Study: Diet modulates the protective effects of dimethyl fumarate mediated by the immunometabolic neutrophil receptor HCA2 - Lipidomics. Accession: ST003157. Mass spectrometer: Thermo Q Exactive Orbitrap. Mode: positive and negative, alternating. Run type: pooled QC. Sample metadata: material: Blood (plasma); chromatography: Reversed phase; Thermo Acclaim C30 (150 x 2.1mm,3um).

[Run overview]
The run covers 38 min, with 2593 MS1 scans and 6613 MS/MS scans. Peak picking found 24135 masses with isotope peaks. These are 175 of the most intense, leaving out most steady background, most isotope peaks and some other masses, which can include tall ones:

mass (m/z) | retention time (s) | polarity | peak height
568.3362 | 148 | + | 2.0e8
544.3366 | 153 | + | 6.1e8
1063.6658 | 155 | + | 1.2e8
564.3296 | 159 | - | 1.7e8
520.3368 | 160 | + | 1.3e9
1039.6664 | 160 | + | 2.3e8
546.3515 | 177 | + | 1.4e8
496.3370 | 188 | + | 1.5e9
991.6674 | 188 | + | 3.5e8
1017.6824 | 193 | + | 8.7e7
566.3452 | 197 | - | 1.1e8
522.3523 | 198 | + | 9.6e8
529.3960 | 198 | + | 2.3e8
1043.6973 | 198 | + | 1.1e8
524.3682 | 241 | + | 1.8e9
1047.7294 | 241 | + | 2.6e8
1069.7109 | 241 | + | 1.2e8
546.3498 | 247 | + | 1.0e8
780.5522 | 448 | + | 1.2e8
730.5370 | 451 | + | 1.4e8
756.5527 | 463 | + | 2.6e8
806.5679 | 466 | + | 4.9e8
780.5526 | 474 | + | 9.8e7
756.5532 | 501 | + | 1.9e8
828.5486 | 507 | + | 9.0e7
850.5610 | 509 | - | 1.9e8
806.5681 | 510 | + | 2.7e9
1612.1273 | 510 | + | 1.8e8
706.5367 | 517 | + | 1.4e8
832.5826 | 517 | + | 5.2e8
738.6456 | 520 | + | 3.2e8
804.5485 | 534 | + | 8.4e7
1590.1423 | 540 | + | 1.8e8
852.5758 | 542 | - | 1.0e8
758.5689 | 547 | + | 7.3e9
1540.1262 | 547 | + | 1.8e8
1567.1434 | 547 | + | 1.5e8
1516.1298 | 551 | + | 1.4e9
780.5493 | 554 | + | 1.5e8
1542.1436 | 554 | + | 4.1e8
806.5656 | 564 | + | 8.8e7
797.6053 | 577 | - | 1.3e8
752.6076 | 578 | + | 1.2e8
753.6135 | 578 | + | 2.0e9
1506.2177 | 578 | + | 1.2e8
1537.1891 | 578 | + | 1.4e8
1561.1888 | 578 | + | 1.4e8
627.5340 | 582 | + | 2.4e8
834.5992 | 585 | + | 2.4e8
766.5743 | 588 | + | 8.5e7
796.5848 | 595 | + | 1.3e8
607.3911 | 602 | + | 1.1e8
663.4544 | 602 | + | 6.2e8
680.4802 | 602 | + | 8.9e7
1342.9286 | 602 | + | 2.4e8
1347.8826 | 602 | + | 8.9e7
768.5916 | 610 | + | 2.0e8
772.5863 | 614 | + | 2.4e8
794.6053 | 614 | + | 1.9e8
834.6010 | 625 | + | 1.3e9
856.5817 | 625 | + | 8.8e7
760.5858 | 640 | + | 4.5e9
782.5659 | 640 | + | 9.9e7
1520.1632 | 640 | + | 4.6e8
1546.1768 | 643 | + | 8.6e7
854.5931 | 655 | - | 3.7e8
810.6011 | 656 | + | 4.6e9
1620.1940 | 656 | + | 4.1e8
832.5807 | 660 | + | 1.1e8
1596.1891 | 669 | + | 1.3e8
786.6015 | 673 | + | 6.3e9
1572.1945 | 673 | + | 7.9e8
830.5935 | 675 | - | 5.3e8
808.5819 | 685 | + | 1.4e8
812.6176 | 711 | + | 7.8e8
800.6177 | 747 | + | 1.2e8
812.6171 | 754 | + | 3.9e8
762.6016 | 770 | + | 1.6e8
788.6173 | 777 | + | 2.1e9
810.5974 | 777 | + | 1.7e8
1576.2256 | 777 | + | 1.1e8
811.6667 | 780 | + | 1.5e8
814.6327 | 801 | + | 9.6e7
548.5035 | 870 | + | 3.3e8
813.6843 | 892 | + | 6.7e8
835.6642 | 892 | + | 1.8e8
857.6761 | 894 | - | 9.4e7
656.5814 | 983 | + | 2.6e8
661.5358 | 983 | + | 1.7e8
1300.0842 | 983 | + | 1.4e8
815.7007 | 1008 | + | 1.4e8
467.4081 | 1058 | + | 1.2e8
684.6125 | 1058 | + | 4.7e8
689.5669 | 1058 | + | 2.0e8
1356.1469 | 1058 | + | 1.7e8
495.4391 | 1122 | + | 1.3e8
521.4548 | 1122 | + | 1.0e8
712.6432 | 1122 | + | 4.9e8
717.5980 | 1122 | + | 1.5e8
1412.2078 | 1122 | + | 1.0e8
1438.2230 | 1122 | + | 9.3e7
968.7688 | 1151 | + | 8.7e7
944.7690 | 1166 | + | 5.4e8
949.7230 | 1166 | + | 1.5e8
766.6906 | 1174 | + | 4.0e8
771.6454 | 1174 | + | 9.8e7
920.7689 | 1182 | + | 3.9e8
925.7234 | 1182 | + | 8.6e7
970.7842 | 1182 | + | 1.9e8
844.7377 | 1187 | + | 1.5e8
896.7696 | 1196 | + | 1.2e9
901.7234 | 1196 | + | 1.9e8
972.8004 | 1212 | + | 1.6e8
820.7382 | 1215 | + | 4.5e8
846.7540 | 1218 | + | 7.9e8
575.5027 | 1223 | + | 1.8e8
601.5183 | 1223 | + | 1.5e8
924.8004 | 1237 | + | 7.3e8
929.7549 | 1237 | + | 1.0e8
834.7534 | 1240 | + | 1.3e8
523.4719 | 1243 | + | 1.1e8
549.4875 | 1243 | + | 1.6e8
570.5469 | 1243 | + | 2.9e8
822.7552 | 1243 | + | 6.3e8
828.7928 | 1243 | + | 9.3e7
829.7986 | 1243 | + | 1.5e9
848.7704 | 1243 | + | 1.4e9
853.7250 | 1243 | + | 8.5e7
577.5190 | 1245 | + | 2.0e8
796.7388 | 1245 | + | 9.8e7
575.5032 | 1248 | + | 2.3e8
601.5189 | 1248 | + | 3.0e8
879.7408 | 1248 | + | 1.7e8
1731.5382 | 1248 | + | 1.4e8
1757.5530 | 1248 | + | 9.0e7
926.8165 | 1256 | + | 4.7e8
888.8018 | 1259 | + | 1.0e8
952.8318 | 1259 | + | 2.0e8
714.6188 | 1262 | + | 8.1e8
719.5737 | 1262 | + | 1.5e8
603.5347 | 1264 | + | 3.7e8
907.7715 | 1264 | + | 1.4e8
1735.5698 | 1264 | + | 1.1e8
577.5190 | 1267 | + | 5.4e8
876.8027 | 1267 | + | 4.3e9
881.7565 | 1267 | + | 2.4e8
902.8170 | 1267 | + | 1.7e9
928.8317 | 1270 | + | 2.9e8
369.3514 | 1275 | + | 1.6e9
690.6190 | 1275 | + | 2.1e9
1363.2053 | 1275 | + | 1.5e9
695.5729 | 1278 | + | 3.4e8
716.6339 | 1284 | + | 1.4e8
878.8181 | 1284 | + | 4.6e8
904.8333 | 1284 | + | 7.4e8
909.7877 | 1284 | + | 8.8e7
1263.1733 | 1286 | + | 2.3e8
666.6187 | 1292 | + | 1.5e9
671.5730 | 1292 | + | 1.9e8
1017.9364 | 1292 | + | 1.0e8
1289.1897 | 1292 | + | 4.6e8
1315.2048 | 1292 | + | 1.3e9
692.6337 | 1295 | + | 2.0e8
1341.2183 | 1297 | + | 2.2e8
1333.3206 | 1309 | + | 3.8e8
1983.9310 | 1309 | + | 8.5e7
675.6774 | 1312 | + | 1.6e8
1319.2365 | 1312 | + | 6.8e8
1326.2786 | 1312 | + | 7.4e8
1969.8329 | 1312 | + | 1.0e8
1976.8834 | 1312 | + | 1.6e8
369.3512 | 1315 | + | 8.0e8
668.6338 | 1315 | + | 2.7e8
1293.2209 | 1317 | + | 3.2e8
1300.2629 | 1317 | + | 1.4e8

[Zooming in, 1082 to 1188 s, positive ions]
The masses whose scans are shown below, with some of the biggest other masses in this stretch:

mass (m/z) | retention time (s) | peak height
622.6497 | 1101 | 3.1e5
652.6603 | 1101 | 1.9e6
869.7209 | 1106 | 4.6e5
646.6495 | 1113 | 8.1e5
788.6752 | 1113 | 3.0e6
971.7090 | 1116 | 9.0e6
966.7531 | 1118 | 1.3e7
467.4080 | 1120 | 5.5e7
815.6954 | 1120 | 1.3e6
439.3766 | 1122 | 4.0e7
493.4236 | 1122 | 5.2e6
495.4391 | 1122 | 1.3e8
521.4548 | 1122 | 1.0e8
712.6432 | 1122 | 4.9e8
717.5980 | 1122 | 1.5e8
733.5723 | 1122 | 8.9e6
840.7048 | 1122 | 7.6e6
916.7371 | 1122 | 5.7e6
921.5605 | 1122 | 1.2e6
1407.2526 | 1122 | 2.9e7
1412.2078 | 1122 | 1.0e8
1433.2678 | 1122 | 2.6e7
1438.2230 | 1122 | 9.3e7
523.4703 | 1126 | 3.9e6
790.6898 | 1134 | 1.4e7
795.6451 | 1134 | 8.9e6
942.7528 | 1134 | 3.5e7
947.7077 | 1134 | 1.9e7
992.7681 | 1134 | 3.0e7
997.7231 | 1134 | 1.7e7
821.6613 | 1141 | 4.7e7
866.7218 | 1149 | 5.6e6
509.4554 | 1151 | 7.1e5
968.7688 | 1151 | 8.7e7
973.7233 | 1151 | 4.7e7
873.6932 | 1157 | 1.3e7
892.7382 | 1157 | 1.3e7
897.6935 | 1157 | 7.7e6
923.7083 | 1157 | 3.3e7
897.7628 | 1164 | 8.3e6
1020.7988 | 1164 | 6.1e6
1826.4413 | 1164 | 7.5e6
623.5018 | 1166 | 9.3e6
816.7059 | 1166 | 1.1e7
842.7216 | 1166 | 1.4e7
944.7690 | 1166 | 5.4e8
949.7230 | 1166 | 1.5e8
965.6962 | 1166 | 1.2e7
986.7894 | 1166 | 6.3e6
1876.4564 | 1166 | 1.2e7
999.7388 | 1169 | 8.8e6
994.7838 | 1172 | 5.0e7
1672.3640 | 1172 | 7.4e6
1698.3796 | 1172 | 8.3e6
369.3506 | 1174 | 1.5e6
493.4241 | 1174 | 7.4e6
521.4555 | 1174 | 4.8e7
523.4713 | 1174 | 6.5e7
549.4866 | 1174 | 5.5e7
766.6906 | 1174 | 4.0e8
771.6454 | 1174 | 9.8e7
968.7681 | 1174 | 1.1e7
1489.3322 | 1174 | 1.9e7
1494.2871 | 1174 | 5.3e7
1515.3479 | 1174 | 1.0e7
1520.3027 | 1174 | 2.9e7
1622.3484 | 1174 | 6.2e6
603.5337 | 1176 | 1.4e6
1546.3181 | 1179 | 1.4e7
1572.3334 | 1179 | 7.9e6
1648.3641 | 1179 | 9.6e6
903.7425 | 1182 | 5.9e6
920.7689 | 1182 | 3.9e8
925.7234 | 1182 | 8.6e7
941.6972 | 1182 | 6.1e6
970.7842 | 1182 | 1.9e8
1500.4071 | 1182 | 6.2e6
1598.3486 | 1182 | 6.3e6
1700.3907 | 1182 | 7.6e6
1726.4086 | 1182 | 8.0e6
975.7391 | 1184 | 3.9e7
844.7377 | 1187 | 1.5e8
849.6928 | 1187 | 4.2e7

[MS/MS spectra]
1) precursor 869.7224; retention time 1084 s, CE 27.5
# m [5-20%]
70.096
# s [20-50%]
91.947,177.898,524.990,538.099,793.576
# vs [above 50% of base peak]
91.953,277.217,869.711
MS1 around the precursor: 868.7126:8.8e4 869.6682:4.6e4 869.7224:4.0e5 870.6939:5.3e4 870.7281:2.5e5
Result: Tentative composition C55H97O7+. Another ion of the same compound would help confirm this. Some main peaks are unassigned, so the spectrum may be mixed.

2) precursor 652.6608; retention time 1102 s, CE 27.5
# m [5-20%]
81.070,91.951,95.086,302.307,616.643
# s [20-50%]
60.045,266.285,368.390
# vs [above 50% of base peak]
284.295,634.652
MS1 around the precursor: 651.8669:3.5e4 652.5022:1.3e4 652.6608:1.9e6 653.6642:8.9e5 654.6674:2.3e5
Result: Likely formula C42H85NO3 ([M+H]+, ion C42H86NO3+). Confidence 0.97.
Peak formulas, by exact mass:
634.652 C42H84NO2+ (H2O lost)
616.643 C42H82NO+ (2 H2O lost)
368.390 C24H50NO+
302.307 C18H40NO2+
284.295 C18H38NO+
266.285 C18H36N+
95.086 C7H11+
81.070 C6H9+
60.045 C2H6NO+

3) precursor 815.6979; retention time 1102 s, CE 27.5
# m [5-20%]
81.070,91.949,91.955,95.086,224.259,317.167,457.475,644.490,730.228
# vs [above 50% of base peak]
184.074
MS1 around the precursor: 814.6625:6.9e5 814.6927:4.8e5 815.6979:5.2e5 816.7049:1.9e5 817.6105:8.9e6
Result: SM 42:1;O2, C47H95N2O6P, [M+H]+; sphingomyelin by its class-specific fragments.
Peak formulas, by exact mass:
184.074 C5H15NO4P+
95.086 C7H11+
81.070 C6H9+

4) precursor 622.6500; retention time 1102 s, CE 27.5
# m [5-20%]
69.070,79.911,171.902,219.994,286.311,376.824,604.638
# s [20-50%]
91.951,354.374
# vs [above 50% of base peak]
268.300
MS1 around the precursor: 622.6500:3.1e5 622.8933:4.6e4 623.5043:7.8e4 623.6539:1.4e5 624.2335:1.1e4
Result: Likely formula C41H83NO2 ([M+H]+, ion C41H84NO2+). Confidence 0.88.
Peak formulas, by exact mass:
604.638 C41H82NO+ (H2O lost)
354.374 C23H48NO+
286.311 C18H40NO+
268.300 C18H38N+
69.070 C5H9+
Chance of each structure for C41H83NO2 [M+H]+:
0.14 CCCCCCCCCCCCCCCCCCCCCCC(=O)NC(C)C(O)CCCCCCCCCCCCCCC (in silico)
0.86 none of these

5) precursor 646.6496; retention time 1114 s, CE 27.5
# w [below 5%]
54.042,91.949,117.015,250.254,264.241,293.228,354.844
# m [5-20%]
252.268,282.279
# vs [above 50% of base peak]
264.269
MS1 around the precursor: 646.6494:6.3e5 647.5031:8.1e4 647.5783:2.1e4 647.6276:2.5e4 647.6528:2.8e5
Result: Fragments are those of a ceramide. Mass fits Cer 18:1;O2/25:0, C43H85NO3, as [M+H-H2O]+.
Peak formulas, by exact mass:
282.279 C18H36NO+
264.269 C18H34N+
252.268 C17H34N+

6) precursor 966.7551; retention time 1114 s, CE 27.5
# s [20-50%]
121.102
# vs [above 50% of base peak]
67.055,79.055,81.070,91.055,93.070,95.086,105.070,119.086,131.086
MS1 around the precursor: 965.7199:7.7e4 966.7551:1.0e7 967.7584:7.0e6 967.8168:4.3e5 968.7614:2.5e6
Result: Likely formula C63H96O6 ([M+NH4]+, ion C63H100NO6+). Confidence 0.99.
Peak formulas, by exact mass:
131.086 C10H11+
121.102 C9H13+
119.086 C9H11+
105.070 C8H9+
95.086 C7H11+
93.070 C7H9+
91.055 C7H7+
81.070 C6H9+
79.055 C6H7+
67.055 C5H7+

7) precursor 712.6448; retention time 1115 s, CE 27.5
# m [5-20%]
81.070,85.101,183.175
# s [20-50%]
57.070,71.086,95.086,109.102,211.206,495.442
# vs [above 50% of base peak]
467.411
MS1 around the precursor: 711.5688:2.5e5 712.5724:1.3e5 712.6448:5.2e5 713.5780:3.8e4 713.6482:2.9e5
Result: Level 3: TG 40:0 | C43H82O6 | [M+NH4]+.
Peak formulas, by exact mass:
495.442 C31H59O4+
467.411 C29H55O4+
211.206 C14H27O+
183.175 C12H23O+
109.102 C8H13+
95.086 C7H11+
85.101 C6H13+
81.070 C6H9+
71.086 C5H11+
57.070 C4H9+

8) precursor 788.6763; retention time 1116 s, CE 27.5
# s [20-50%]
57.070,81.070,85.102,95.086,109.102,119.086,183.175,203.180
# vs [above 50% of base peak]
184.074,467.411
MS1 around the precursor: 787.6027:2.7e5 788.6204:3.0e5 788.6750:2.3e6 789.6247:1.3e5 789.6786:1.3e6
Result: triacylglycerol; TG 46:4; C49H86O6; [M+NH4]+. Only the total of carbons and double bonds is known.
Peak formulas, by exact mass:
467.411 C29H55O4+
203.180 C15H23+
183.175 C12H23O+
119.086 C9H11+
109.102 C8H13+
95.086 C7H11+
85.102 C6H13+
81.070 C6H9+
57.070 C4H9+

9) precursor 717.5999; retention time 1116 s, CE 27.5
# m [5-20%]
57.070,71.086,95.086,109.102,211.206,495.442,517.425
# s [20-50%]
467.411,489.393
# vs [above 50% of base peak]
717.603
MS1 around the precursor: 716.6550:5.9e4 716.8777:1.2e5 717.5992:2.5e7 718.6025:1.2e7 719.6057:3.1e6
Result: Appears at about the same time as scan 7, and the two masses fit one molecule, C43H82O6, as [M+NH4]+ there and [M+Na]+ here. That would make the ion C43H82NaO6+.
Peak formulas, by exact mass:
717.603 C43H82NaO6+ precursor
517.425 C31H58NaO4+
489.393 C29H54NaO4+
211.206 C14H27O+
109.102 C8H13+
95.086 C7H11+
71.086 C5H11+
57.070 C4H9+

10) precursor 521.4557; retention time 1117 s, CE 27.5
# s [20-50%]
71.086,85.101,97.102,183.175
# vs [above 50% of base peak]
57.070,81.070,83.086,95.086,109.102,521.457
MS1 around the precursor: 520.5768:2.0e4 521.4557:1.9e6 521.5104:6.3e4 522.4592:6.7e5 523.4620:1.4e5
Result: Likely formula C33H62O5 ([M+H-H2O]+, ion C33H61O4+). Confidence 0.91.
Peak formulas, by exact mass:
521.457 C33H61O4+ precursor
183.175 C12H23O+
109.102 C8H13+
97.102 C7H13+
95.086 C7H11+
85.101 C6H13+
83.086 C6H11+
81.070 C6H9+
71.086 C5H11+
57.070 C4H9+

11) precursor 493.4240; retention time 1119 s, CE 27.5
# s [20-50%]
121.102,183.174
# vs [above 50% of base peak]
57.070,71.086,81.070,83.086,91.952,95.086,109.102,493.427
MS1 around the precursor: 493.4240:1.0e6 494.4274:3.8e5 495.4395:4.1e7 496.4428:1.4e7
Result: Tentative composition C31H57O4+.
Peak formulas, by exact mass:
493.427 C31H57O4+ precursor
183.174 C12H23O+
121.102 C9H13+
109.102 C8H13+
95.086 C7H11+
83.086 C6H11+
81.070 C6H9+
71.086 C5H11+
57.070 C4H9+

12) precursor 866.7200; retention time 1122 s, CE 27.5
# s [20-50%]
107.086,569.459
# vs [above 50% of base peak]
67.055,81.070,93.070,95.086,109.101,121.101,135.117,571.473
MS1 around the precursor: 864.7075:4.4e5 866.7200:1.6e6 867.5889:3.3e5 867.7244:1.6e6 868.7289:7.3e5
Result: Ion formula C55H96NO6+; adduct and structure open. Confidence 1.00.
Peak formulas, by exact mass:
571.473 C37H63O4+
569.459 C37H61O4+
135.117 C10H15+
121.101 C9H13+
109.101 C8H13+
107.086 C8H11+
95.086 C7H11+
93.070 C7H9+
81.070 C6H9+
67.055 C5H7+

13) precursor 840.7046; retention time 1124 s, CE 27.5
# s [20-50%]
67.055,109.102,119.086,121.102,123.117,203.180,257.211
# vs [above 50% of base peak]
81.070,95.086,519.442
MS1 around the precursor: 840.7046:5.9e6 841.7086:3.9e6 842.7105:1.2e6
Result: Level 3: TG 50:6 | C53H90O6 | [M+NH4]+.
Peak formulas, by exact mass:
519.442 C33H59O4+
257.211 C15H29O3+
203.180 C15H23+
123.117 C9H15+
121.102 C9H13+
119.086 C9H11+
109.102 C8H13+
95.086 C7H11+
81.070 C6H9+
67.055 C5H7+

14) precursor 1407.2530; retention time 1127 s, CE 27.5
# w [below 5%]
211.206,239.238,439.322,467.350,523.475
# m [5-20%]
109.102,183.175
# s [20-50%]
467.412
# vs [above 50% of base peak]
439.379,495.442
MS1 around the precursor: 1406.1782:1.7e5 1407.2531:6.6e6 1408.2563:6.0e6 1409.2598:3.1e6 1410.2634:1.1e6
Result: This mass peaks at the same time as that of scan 7, and the two masses fit one molecule, C43H82O6, as [M+NH4]+ there and [2M+NH4]+ here. That would make the ion C86H168NO12+.
Peak formulas, by exact mass:
495.442 C31H59O4+
467.412 C29H55O4+
439.379 C27H51O4+
439.322 C29H43O3+
211.206 C14H27O+
183.175 C12H23O+
109.102 C8H13+

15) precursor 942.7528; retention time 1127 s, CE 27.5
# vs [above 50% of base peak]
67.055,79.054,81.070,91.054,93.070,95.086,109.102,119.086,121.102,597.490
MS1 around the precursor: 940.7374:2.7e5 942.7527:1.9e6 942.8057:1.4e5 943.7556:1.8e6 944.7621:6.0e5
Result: Likely formula C61H96O6 ([M+NH4]+, ion C61H100NO6+). Confidence 0.98.
Peak formulas, by exact mass:
597.490 C39H65O4+
121.102 C9H13+
119.086 C9H11+
109.102 C8H13+
95.086 C7H11+
93.070 C7H9+
91.054 C7H7+
81.070 C6H9+
79.054 C6H7+
67.055 C5H7+

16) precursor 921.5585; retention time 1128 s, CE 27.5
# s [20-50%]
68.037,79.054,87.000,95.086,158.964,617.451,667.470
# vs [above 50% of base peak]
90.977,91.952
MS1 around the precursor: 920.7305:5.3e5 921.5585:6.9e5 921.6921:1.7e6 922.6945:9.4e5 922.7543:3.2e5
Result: Low-mass fragments fit 95.086 C7H11+, 79.054 C6H7+. Formula: undetermined. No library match. The spectrum may be mixed.

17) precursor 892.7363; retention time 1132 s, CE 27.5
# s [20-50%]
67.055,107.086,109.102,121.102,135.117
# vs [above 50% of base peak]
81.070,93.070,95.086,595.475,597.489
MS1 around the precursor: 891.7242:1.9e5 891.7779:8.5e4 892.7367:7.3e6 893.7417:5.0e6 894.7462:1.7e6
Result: Lipid: TG 54:8 (C57H94O6, [M+NH4]+).
Peak formulas, by exact mass:
597.489 C39H65O4+
595.475 C39H63O4+
135.117 C10H15+
121.102 C9H13+
109.102 C8H13+
107.086 C8H11+
95.086 C7H11+
93.070 C7H9+
81.070 C6H9+
67.055 C5H7+

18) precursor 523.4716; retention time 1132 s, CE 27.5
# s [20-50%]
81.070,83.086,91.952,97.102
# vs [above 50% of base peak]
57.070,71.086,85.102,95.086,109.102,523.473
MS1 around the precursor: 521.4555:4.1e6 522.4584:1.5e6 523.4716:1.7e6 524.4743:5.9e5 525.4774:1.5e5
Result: Likely formula C33H64O5 ([M+H-H2O]+, ion C33H63O4+). Confidence 0.93.
Peak formulas, by exact mass:
523.473 C33H63O4+ precursor
109.102 C8H13+
97.102 C7H13+
95.086 C7H11+
85.102 C6H13+
83.086 C6H11+
81.070 C6H9+
71.086 C5H11+
57.070 C4H9+

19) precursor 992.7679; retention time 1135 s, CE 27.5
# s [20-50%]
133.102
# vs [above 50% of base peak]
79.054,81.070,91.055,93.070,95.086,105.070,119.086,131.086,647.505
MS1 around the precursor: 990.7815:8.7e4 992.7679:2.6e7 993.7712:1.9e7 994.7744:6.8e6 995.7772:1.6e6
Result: Likely formula C65H98O6 ([M+NH4]+, ion C65H102NO6+). Confidence 1.00.
Peak formulas, by exact mass:
647.505 C43H67O4+
133.102 C10H13+
131.086 C10H11+
119.086 C9H11+
105.070 C8H9+
95.086 C7H11+
93.070 C7H9+
91.055 C7H7+
81.070 C6H9+
79.054 C6H7+

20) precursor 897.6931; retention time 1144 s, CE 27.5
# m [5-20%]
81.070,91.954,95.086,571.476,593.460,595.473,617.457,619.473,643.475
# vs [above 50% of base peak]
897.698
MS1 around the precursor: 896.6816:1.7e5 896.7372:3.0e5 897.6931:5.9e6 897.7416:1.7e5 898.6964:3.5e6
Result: Appears at about the same time as scan 17, and the two masses fit one molecule, C57H94O6, as [M+NH4]+ there and [M+Na]+ here. The ion is then C57H94NaO6+.
Peak formulas, by exact mass:
897.698 C57H94NaO6+ precursor
95.086 C7H11+
81.070 C6H9+

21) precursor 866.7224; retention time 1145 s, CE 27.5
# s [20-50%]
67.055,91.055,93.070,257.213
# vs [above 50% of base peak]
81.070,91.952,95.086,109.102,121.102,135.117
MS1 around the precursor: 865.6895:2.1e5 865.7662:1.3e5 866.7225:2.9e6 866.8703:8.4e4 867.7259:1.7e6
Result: Ion formula C55H96NO6+; adduct and structure open. Confidence 0.99.
Peak formulas, by exact mass:
257.213 C15H29O3+
135.117 C10H15+
121.102 C9H13+
109.102 C8H13+
95.086 C7H11+
93.070 C7H9+
91.055 C7H7+
81.070 C6H9+
67.055 C5H7+

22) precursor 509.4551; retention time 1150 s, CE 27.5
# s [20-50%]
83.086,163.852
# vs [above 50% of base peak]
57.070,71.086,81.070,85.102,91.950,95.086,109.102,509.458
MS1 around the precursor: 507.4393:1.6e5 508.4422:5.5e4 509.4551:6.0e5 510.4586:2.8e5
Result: Ion formula C32H61O4+; adduct and structure open. Possibly formed in the source. Confidence 0.99.
Peak formulas, by exact mass:
509.458 C32H61O4+ precursor
109.102 C8H13+
95.086 C7H11+
85.102 C6H13+
83.086 C6H11+
81.070 C6H9+
71.086 C5H11+
57.070 C4H9+

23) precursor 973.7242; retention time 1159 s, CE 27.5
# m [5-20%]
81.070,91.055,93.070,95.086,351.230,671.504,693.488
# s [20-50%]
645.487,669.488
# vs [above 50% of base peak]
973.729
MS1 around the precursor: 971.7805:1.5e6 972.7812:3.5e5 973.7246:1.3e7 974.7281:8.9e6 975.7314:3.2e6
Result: Likely formula C63H98O6 ([M+Na]+, ion C63H98NaO6+). Confidence 0.92.
Peak formulas, by exact mass:
973.729 C63H98NaO6+ precursor
95.086 C7H11+
93.070 C7H9+
91.055 C7H7+
81.070 C6H9+

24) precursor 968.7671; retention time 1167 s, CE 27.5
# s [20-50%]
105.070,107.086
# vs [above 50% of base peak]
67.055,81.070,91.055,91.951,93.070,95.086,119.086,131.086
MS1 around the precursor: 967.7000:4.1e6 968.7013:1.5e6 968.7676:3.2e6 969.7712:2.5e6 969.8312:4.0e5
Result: Comes out with scan 23, and together they fit one molecule, C63H98O6, as [M+Na]+ there and [M+NH4]+ here. So this ion is probably C63H102NO6+.
Peak formulas, by exact mass:
131.086 C10H11+
119.086 C9H11+
107.086 C8H11+
105.070 C8H9+
95.086 C7H11+
93.070 C7H9+
91.055 C7H7+
81.070 C6H9+
67.055 C5H7+

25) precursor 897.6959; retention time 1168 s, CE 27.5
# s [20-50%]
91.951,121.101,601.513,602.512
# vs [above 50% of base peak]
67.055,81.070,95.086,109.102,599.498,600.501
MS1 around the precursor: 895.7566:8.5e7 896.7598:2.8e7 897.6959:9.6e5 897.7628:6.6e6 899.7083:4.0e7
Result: This mass peaks at the same time as that of scan 17, and the two masses fit one molecule, C57H94O6, as [M+NH4]+ there and [M+Na]+ here. So this ion is probably C57H94NaO6+.
Peak formulas, by exact mass:
599.498 C37H68NaO4+
121.101 C9H13+
109.102 C8H13+
95.086 C7H11+
81.070 C6H9+
67.055 C5H7+

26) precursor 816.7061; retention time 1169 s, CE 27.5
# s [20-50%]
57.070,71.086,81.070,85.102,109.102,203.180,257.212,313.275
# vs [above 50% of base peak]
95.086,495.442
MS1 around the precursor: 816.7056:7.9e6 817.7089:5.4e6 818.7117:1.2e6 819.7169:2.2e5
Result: Lipid: TG 48:4 (C51H90O6, [M+NH4]+).
Peak formulas, by exact mass:
495.442 C31H59O4+
313.275 C19H37O3+
257.212 C15H29O3+
203.180 C15H23+
109.102 C8H13+
95.086 C7H11+
85.102 C6H13+
81.070 C6H9+
71.086 C5H11+
57.070 C4H9+

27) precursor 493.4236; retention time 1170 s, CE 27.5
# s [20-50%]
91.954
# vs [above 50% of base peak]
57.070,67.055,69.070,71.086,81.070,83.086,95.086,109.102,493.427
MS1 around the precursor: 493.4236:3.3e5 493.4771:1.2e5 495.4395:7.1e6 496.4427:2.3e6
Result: Tentative composition C31H57O4+.
Peak formulas, by exact mass:
493.427 C31H57O4+ precursor
109.102 C8H13+
95.086 C7H11+
83.086 C6H11+
81.070 C6H9+
71.086 C5H11+
69.070 C5H9+
67.055 C5H7+
57.070 C4H9+

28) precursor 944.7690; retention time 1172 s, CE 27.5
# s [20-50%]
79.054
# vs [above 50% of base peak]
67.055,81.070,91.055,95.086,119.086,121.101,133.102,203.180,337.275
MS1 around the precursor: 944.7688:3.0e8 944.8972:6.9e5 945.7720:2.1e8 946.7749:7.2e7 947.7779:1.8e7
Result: Tentative composition C61H102NO6+. Another ion of the same compound would help confirm this. Confidence 0.57.
Peak formulas, by exact mass:
337.275 C21H37O3+
203.180 C15H23+
133.102 C10H13+
121.101 C9H13+
119.086 C9H11+
95.086 C7H11+
91.055 C7H7+
81.070 C6H9+
79.054 C6H7+
67.055 C5H7+

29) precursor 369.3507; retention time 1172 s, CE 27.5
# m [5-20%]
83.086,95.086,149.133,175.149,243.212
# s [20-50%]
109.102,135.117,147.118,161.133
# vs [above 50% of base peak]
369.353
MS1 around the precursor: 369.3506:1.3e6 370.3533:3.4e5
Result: Ion formula C27H45+; adduct and structure open. Confidence 1.00.
Peak formulas, by exact mass:
369.353 C27H45+ precursor
243.212 C18H27+ (C9H18 lost)
175.149 C13H19+ (C14H26 lost)
161.133 C12H17+
149.133 C11H17+
147.118 C11H15+
135.117 C10H15+
109.102 C8H13+
95.086 C7H11+
83.086 C6H11+

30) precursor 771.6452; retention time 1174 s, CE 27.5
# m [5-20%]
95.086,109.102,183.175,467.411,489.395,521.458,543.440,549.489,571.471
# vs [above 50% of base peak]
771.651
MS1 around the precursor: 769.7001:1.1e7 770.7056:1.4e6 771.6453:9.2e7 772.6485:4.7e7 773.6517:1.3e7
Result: Likely formula C47H88O6 ([M+Na]+, ion C47H88NaO6+). Confidence 0.96. Likely class: Glycerolipids.
Peak formulas, by exact mass:
771.651 C47H88NaO6+ precursor
571.471 C35H64NaO4+
543.440 C33H60NaO4+
183.175 C12H23O+
109.102 C8H13+
95.086 C7H11+

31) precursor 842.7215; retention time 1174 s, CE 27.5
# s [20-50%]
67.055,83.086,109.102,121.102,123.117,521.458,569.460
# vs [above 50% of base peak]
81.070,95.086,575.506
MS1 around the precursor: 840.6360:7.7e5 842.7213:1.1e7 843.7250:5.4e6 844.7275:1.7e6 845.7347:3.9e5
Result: [M+NH4]+ of TG 50:5, C53H92O6 (rule-based lipid annotation).
Peak formulas, by exact mass:
575.506 C37H67O4+
569.460 C37H61O4+
521.458 C33H61O4+
123.117 C9H15+
121.102 C9H13+
109.102 C8H13+
95.086 C7H11+
83.086 C6H11+
81.070 C6H9+
67.055 C5H7+

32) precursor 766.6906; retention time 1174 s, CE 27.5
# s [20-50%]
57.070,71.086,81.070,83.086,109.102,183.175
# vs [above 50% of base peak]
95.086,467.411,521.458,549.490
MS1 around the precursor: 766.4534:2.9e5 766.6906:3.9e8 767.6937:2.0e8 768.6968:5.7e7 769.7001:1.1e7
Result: Elutes with scan 30, and the two masses fit one molecule, C47H88O6, as [M+Na]+ there and [M+NH4]+ here. triacylglycerol; TG 44:1; C47H88O6; [M+NH4]+.
Peak formulas, by exact mass:
549.490 C35H65O4+
521.458 C33H61O4+
467.411 C29H55O4+
183.175 C12H23O+
109.102 C8H13+
95.086 C7H11+
83.086 C6H11+
81.070 C6H9+
71.086 C5H11+
57.070 C4H9+

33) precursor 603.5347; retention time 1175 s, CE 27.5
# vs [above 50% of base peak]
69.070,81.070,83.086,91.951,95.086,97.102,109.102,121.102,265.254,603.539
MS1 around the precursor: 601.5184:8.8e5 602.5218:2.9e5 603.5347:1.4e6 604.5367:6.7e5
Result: Ion formula C39H71O4+; adduct and structure open. Confidence 1.00. Likely class: Glycerolipids.
Peak formulas, by exact mass:
603.539 C39H71O4+ precursor
265.254 C18H33O+
121.102 C9H13+
109.102 C8H13+
97.102 C7H13+
95.086 C7H11+
83.086 C6H11+
81.070 C6H9+
69.070 C5H9+

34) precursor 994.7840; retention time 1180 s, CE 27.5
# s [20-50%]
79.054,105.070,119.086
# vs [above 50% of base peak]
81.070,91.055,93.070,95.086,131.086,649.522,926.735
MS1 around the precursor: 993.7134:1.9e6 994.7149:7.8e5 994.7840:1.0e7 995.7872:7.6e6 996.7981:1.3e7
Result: Ion formula C65H104NO6+; adduct and structure open. Confidence 1.00.
Peak formulas, by exact mass:
926.735 C64H96NO3+
649.522 C43H69O4+
131.086 C10H11+
119.086 C9H11+
105.070 C8H9+
95.086 C7H11+
93.070 C7H9+
91.055 C7H7+
81.070 C6H9+
79.054 C6H7+

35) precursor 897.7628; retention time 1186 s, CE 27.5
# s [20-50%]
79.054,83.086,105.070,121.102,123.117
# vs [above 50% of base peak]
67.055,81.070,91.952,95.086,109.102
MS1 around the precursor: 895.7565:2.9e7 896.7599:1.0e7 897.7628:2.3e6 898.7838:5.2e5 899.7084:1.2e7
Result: Ion formula C56H101N2O6+; adduct and structure open. Another ion of the same compound would help confirm this. Confidence 0.93.
Peak formulas, by exact mass:
123.117 C9H15+
121.102 C9H13+
109.102 C8H13+
105.070 C8H9+
95.086 C7H11+
83.086 C6H11+
81.070 C6H9+
79.054 C6H7+
67.055 C5H7+

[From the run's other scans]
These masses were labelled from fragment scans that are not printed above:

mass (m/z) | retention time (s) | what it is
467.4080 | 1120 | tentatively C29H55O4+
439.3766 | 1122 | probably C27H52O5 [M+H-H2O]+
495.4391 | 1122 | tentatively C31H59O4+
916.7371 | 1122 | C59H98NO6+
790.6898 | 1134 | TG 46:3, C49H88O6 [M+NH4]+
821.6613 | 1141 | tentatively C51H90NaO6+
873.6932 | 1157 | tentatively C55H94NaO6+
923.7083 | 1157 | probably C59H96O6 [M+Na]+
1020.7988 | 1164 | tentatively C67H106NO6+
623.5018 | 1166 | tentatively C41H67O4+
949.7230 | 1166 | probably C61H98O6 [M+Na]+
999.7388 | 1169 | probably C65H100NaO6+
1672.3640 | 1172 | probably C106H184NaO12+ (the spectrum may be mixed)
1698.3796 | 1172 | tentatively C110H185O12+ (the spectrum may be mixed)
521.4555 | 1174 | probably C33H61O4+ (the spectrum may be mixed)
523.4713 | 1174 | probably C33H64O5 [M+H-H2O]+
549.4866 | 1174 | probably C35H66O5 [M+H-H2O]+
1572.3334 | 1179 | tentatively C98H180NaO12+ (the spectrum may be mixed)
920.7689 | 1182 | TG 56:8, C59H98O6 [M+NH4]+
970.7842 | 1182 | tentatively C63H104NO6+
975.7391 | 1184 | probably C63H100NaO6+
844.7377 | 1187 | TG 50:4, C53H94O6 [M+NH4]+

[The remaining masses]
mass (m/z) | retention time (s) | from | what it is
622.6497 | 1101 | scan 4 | probably C41H83NO2 [M+H]+
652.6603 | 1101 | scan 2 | probably C42H85NO3 [M+H]+
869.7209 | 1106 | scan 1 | tentatively C55H97O7+ (the spectrum may be mixed)
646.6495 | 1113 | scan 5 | Cer 18:1;O2/25:0, C43H85NO3 [M+H-H2O]+
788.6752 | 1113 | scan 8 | TG 46:4, C49H86O6 [M+NH4]+
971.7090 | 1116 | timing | probably [M+Na]+ of the molecule that gives 966.7531 (C63H96O6)
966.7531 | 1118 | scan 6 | probably C63H96O6 [M+NH4]+
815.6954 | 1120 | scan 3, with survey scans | probably an isotope peak of 814.6902, and not the ion that its scan alone suggests
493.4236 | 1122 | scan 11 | tentatively C31H57O4+
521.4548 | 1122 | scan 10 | probably C33H62O5 [M+H-H2O]+
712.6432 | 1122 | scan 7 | TG 40:0, C43H82O6 [M+NH4]+
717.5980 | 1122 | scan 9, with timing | probably [M+Na]+ of the molecule that gives 712.6432 (TG 40:0)
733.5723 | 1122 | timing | probably [M+K]+ of the molecule that gives 712.6432 (TG 40:0)
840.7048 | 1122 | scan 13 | TG 50:6, C53H90O6 [M+NH4]+
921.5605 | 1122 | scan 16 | not assigned
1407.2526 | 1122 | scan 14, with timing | probably [2M+NH4]+ of the molecule that gives 712.6432 (TG 40:0)
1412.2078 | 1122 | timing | probably [2M+Na]+ of the molecule that gives 712.6432 (TG 40:0)
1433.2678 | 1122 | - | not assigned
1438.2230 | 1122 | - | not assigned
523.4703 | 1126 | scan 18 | probably C33H64O5 [M+H-H2O]+
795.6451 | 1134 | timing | probably [M+Na]+ of the molecule that gives 790.6898 (TG 46:3)
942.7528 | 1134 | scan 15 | probably C61H96O6 [M+NH4]+
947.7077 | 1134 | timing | probably [M+Na]+ of the molecule that gives 942.7528 (C61H96O6)
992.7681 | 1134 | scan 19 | probably C65H98O6 [M+NH4]+
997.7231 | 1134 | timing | probably [M+Na]+ of the molecule that gives 992.7681 (C65H98O6)
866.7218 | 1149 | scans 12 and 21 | C55H96NO6+
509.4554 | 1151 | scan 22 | C32H61O4+
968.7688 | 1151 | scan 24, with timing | probably [M+NH4]+ of the molecule that gives 973.7233 (C63H98O6)
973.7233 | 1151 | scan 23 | probably C63H98O6 [M+Na]+
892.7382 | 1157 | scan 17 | TG 54:8, C57H94O6 [M+NH4]+
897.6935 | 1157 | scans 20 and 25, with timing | probably [M+Na]+ of the molecule that gives 892.7382 (TG 54:8)
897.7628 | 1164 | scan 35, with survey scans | probably an isotope peak of 894.7533, and not the ion that its scan alone suggests
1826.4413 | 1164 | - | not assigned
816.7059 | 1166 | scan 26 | TG 48:4, C51H90O6 [M+NH4]+
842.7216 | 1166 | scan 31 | TG 50:5, C53H92O6 [M+NH4]+
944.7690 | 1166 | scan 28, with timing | probably [M+NH4]+ of the molecule that gives 949.7230 (C61H98O6)
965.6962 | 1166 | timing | probably [M+K]+ of the molecule that gives 949.7230 (C61H98O6)
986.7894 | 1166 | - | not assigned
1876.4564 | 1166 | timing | probably [2M+Na]+ of the molecule that gives 949.7230 (C61H98O6)
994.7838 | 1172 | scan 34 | C65H104NO6+
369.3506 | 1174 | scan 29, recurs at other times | C27H45+ (perhaps background, or a peak's tail)
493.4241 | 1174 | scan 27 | tentatively C31H57O4+
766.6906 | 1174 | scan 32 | TG 44:1, C47H88O6 [M+NH4]+
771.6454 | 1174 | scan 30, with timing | probably [M+Na]+ of the molecule that gives 766.6906 (TG 44:1)
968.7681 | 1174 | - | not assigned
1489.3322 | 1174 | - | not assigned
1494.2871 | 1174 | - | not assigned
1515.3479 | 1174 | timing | probably [2M+NH4]+ of the molecule that gives 766.6906 (TG 44:1)
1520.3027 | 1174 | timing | probably [2M+Na]+ of the molecule that gives 766.6906 (TG 44:1)
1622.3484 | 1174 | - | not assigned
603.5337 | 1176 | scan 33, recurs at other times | C39H71O4+ (perhaps background, or a peak's tail)
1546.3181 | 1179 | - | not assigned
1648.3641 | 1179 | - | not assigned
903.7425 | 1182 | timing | probably [M+H]+ of the molecule that gives 920.7689 (TG 56:8)
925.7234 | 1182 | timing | probably [M+Na]+ of the molecule that gives 920.7689 (TG 56:8)
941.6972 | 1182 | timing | probably [M+K]+ of the molecule that gives 920.7689 (TG 56:8)
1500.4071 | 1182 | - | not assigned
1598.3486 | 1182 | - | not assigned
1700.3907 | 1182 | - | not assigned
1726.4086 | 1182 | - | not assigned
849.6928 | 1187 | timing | probably [M+Na]+ of the molecule that gives 844.7377 (TG 50:4)

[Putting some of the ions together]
- At 1118 s, 2 masses probably come from one molecule, C63H96O6: 966.7531 [M+NH4]+ and 971.7090 [M+Na]+.
- At 1122 s, 5 masses probably come from one molecule, TG 40:0 (C43H82O6): 712.6432 [M+NH4]+, 717.5980 [M+Na]+, 733.5723 [M+K]+, 1412.2078 [2M+Na]+ and 1407.2526 [2M+NH4]+.
- At 1134 s, 2 masses probably come from one molecule, TG 46:3 (C49H88O6): 790.6898 [M+NH4]+ and 795.6451 [M+Na]+.
- At 1134 s, 2 masses probably come from one molecule, C61H96O6: 942.7528 [M+NH4]+ and 947.7077 [M+Na]+.
- At 1134 s, 2 masses probably come from one molecule, C65H98O6: 992.7681 [M+NH4]+ and 997.7231 [M+Na]+.
- At 1151 s, 2 masses probably come from one molecule, C63H98O6: 973.7233 [M+Na]+ and 968.7688 [M+NH4]+.
- At 1157 s, 2 masses probably come from one molecule, TG 54:8 (C57H94O6): 892.7382 [M+NH4]+ and 897.6935 [M+Na]+.
- At 1166 s, 4 masses probably come from one molecule, C61H98O6: 949.7230 [M+Na]+, 944.7690 [M+NH4]+, 965.6962 [M+K]+ and 1876.4564 [2M+Na]+.
- At 1174 s, 4 masses probably come from one molecule, TG 44:1 (C47H88O6): 766.6906 [M+NH4]+, 771.6454 [M+Na]+, 1520.3027 [2M+Na]+ and 1515.3479 [2M+NH4]+.
- At 1182 s, 4 masses probably come from one molecule, TG 56:8 (C59H98O6): 920.7689 [M+NH4]+, 903.7425 [M+H]+, 925.7234 [M+Na]+ and 941.6972 [M+K]+.
- At 1187 s, 2 masses probably come from one molecule, TG 50:4 (C53H94O6): 844.7377 [M+NH4]+ and 849.6928 [M+Na]+.